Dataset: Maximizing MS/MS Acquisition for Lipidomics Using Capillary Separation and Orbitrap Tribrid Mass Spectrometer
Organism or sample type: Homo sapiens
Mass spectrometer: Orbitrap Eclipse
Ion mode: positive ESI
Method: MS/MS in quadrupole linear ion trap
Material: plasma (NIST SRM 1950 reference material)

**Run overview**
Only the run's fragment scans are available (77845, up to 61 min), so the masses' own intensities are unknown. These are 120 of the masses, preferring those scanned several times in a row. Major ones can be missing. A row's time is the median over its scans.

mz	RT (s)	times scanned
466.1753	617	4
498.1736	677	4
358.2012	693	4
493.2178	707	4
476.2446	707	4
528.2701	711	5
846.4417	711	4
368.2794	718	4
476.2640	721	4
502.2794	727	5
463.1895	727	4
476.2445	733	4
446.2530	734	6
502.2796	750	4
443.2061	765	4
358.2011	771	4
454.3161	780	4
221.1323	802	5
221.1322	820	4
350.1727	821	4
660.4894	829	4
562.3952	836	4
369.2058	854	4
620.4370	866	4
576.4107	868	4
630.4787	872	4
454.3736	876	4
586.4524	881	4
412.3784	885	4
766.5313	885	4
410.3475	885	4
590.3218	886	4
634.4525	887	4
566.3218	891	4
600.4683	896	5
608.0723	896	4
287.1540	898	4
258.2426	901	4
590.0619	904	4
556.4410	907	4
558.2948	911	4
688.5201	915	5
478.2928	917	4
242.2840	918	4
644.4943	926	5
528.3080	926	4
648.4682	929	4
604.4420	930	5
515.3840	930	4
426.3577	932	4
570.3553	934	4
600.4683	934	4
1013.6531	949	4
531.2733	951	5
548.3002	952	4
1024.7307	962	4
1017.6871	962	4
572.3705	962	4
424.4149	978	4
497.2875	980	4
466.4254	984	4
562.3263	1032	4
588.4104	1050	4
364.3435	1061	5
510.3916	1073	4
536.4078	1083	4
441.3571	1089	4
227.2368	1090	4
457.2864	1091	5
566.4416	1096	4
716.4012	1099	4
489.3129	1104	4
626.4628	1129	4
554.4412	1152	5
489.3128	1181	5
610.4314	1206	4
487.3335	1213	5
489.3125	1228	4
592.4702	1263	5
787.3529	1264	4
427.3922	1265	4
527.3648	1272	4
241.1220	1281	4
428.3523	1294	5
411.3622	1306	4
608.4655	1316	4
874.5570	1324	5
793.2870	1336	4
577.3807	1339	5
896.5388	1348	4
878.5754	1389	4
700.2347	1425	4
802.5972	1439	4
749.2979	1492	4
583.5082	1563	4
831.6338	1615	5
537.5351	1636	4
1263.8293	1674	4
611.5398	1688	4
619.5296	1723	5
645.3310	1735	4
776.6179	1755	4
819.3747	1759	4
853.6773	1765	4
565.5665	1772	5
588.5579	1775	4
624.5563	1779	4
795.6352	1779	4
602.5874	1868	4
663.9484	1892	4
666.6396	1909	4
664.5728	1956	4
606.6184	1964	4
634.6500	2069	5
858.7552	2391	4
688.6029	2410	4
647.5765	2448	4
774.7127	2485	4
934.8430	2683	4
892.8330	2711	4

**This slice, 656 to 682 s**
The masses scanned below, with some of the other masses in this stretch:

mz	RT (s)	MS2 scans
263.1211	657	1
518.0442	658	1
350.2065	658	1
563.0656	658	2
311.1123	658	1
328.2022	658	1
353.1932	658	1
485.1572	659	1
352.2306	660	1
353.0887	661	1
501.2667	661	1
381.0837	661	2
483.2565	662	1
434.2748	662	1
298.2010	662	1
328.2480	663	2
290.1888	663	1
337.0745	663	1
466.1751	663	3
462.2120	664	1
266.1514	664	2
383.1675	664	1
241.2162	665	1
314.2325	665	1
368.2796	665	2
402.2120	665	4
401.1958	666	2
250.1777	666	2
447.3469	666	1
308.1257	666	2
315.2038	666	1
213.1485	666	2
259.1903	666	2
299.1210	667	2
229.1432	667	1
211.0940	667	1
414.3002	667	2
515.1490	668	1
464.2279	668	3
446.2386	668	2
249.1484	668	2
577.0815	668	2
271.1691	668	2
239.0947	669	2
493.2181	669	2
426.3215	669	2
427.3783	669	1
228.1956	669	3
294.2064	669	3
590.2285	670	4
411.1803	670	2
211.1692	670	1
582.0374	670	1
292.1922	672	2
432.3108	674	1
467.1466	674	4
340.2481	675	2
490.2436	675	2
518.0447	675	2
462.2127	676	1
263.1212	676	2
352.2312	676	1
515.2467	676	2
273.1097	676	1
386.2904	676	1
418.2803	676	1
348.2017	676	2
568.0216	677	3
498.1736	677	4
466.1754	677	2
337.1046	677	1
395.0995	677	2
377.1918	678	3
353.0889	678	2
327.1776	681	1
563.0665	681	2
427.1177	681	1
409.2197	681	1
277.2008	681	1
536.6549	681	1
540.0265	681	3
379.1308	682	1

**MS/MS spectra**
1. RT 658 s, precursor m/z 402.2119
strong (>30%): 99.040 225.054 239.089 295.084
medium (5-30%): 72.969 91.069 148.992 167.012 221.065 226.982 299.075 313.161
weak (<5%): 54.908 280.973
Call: Likely siloxane background ion. A better scan would help confirm this. (p = 0.93)

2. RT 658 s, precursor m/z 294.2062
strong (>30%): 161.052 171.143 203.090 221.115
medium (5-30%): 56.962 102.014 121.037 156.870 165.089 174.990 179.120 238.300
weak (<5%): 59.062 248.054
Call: Best ion formula, uncertain: C17H28NO3+. Some main peaks are unassigned, so the spectrum may be mixed.

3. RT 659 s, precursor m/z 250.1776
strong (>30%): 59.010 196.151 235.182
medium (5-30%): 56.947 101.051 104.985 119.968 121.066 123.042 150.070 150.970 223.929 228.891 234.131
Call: Best ion formula, uncertain: C13H25NNaO2+. This ion alone may not settle the call. Some main peaks are unassigned, so the spectrum may be mixed.

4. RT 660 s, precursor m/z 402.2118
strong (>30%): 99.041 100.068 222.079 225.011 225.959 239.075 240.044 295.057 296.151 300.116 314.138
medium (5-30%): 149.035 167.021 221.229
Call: Likely siloxane background ion. A better scan would help confirm this. (p = 0.93)

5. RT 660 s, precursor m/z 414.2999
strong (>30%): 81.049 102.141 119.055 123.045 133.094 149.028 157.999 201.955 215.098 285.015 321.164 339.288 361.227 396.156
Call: Best ion formula, uncertain: C26H40NO3+.

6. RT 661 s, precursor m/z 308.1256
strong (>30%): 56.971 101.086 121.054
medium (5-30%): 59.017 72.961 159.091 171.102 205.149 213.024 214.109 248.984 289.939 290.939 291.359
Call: Composition C17H19NNaO3+; not identified further. This ion alone may not settle the call.

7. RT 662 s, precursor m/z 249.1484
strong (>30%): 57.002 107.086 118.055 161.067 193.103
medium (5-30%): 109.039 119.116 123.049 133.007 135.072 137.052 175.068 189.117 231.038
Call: Best ion formula, uncertain: C15H21O3+. Some main peaks are unassigned, so the spectrum may be mixed.

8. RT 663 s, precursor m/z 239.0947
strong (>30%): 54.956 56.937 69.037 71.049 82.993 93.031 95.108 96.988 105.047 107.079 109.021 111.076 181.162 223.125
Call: No confident formula. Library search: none.

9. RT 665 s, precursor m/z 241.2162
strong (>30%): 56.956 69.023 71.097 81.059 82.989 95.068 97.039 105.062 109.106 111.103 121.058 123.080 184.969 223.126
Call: Best ion formula, uncertain: C15H29O2+.

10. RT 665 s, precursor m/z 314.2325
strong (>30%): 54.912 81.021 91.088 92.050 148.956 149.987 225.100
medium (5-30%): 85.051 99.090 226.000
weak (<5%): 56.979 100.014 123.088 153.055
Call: Best ion formula, uncertain: C17H32NO4+. A better scan would help confirm this. Some main peaks are unassigned, so the spectrum may be mixed.

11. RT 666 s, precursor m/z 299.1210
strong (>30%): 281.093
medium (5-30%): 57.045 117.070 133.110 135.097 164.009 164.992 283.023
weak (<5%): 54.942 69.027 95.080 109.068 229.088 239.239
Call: Composition C17H19N2OS+; not identified further. A better scan would help confirm this. Some main peaks are unassigned, so the spectrum may be mixed.

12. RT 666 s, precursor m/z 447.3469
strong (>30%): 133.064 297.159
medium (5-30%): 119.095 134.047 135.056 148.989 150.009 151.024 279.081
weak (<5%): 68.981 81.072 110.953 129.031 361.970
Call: Best ion formula, uncertain: C28H47O4+. Some main peaks are unassigned, so the spectrum may be mixed.

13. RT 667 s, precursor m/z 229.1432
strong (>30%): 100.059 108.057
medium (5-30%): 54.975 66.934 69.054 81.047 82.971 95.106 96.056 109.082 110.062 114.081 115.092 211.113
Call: Best ion formula, uncertain: C12H21O4+. This ion alone may not settle the call. Some main peaks are unassigned, so the spectrum may be mixed.

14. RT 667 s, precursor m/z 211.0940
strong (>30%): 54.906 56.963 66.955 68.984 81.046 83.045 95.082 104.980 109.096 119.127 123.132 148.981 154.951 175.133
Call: Best ion formula, uncertain: C9H16NaO4+. Some main peaks are unassigned, so the spectrum may be mixed.

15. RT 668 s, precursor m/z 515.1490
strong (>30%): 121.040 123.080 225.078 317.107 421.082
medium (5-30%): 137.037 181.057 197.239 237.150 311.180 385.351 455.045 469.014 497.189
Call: No confident formula. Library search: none.

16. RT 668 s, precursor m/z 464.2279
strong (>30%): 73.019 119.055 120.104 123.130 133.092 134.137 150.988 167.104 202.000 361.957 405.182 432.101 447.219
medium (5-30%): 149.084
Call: Best ion formula, uncertain: C24H34NO8+. This ion alone may not settle the call. Some main peaks are unassigned, so the spectrum may be mixed.

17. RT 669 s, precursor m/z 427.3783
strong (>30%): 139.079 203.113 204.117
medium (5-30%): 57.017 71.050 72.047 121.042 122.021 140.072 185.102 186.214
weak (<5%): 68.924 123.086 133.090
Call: Composition C26H51O4+; not identified further. A better scan would help confirm this. Some main peaks are unassigned, so the spectrum may be mixed.

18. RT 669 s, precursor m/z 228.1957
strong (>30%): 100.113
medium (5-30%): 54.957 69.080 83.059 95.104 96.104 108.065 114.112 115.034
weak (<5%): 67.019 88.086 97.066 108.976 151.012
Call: Best ion formula, uncertain: C13H26NO2+.

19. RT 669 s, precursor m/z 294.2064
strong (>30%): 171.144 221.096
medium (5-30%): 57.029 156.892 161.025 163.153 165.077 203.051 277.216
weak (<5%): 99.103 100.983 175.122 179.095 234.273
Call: Best ion formula, uncertain: C17H28NO3+. Some main peaks are unassigned, so the spectrum may be mixed.

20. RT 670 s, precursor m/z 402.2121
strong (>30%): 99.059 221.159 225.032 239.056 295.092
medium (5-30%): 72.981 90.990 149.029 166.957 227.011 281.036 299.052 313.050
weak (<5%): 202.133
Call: Likely siloxane background ion. A better scan would help confirm this. (p = 0.93)

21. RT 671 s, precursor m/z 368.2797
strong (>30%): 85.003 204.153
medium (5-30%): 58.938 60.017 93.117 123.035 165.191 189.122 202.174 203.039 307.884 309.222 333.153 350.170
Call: Best ion formula, uncertain: C21H38NO4+.

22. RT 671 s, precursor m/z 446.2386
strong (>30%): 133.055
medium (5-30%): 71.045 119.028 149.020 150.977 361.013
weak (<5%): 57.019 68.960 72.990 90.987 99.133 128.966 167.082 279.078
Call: Best ion formula, uncertain: C21H36NO9+. A better scan would help confirm this. Some main peaks are unassigned, so the spectrum may be mixed.

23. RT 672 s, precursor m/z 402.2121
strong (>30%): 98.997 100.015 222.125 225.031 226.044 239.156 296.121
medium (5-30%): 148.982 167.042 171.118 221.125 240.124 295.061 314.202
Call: Likely siloxane background ion. A better scan would help confirm this. (p = 0.93)

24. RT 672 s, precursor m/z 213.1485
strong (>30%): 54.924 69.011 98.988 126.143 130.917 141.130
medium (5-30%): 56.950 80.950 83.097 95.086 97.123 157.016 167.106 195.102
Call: Best ion formula, uncertain: C12H21O3+. Some main peaks are unassigned, so the spectrum may be mixed.

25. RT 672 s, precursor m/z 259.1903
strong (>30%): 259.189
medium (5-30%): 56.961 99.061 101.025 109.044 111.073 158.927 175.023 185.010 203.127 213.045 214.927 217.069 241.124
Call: Precursor loses C4H8 to 203.127. No confident formula. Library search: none.

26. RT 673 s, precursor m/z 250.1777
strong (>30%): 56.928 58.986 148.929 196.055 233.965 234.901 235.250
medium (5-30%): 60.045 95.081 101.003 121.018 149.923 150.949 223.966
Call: Best ion formula, uncertain: C13H25NNaO2+. This ion alone may not settle the call. Some main peaks are unassigned, so the spectrum may be mixed.

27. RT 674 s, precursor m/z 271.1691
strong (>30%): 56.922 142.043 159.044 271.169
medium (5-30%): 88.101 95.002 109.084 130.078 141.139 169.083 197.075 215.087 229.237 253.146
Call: Best ion formula, uncertain: C18H23O2+. Some main peaks are unassigned, so the spectrum may be mixed.

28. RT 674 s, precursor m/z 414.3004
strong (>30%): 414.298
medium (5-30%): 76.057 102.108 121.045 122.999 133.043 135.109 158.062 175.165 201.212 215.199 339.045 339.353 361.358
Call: Best ion formula, uncertain: C26H40NO3+. This ion alone may not settle the call. Some main peaks are unassigned, so the spectrum may be mixed.

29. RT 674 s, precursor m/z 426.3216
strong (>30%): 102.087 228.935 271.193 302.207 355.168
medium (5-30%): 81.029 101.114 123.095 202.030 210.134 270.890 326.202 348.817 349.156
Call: Best ion formula, uncertain: C24H44NO5+. Some main peaks are unassigned, so the spectrum may be mixed.

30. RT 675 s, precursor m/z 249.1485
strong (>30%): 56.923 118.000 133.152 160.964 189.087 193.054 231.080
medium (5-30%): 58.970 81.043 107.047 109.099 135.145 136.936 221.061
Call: Best ion formula, uncertain: C15H21O3+. Some main peaks are unassigned, so the spectrum may be mixed.

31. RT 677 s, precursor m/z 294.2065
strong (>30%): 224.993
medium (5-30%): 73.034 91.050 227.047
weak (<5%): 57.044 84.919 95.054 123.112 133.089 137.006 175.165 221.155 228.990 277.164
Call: Best ion formula, uncertain: C17H28NO3+. A better scan would help confirm this. Some main peaks are unassigned, so the spectrum may be mixed.

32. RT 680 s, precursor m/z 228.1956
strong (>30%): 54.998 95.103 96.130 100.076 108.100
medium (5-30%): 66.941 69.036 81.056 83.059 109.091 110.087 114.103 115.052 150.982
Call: Best ion formula, uncertain: C13H26NO2+. Some main peaks are unassigned, so the spectrum may be mixed.

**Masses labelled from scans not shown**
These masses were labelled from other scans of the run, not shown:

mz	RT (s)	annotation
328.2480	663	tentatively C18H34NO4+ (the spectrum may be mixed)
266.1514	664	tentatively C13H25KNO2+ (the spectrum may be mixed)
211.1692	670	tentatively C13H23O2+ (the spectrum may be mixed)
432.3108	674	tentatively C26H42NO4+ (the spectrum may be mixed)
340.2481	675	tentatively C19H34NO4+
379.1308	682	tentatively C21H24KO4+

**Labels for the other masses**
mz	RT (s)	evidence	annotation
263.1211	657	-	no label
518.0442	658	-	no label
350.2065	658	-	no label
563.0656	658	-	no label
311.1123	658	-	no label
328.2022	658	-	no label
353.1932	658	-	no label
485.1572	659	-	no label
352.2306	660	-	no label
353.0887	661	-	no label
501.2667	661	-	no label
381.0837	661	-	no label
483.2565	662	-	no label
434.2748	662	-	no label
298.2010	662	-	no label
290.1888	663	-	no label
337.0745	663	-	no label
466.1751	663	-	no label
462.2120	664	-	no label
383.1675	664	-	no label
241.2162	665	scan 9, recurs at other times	tentatively C15H29O2+ (perhaps background, or a peak's tail)
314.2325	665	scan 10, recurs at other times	tentatively C17H32NO4+ (the spectrum may be mixed) (perhaps background, or a peak's tail)
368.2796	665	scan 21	tentatively C21H38NO4+
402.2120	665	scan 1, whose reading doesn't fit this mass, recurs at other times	no label (perhaps background, or a peak's tail)
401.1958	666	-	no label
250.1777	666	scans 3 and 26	tentatively C13H25NNaO2+ (the spectrum may be mixed)
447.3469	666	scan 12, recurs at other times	tentatively C28H47O4+ (the spectrum may be mixed) (perhaps background, or a peak's tail)
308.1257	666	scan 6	probably C17H19NNaO3+
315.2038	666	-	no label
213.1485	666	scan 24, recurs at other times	tentatively C12H21O3+ (the spectrum may be mixed) (perhaps background, or a peak's tail)
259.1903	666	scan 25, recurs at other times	no label (perhaps background, or a peak's tail)
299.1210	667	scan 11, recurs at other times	probably C17H19N2OS+ (the spectrum may be mixed) (perhaps background, or a peak's tail)
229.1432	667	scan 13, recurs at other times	tentatively C12H21O4+ (the spectrum may be mixed) (perhaps background, or a peak's tail)
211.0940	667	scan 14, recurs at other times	tentatively C9H16NaO4+ (the spectrum may be mixed) (perhaps background, or a peak's tail)
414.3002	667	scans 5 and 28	tentatively C26H40NO3+
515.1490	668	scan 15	no label
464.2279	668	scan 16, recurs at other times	tentatively C24H34NO8+ (the spectrum may be mixed) (perhaps background, or a peak's tail)
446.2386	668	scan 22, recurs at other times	tentatively C21H36NO9+ (the spectrum may be mixed) (perhaps background, or a peak's tail)
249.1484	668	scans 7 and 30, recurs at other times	tentatively C15H21O3+ (the spectrum may be mixed) (perhaps background, or a peak's tail)
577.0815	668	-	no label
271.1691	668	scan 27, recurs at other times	tentatively C18H23O2+ (the spectrum may be mixed) (perhaps background, or a peak's tail)
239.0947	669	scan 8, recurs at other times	no label (perhaps background, or a peak's tail)
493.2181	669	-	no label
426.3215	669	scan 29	tentatively C24H44NO5+ (the spectrum may be mixed)
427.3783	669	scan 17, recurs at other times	probably C26H51O4+ (the spectrum may be mixed) (perhaps background, or a peak's tail)
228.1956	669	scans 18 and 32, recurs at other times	tentatively C13H26NO2+ (perhaps background, or a peak's tail)
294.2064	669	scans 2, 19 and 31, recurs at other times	tentatively C17H28NO3+ (the spectrum may be mixed) (perhaps background, or a peak's tail)
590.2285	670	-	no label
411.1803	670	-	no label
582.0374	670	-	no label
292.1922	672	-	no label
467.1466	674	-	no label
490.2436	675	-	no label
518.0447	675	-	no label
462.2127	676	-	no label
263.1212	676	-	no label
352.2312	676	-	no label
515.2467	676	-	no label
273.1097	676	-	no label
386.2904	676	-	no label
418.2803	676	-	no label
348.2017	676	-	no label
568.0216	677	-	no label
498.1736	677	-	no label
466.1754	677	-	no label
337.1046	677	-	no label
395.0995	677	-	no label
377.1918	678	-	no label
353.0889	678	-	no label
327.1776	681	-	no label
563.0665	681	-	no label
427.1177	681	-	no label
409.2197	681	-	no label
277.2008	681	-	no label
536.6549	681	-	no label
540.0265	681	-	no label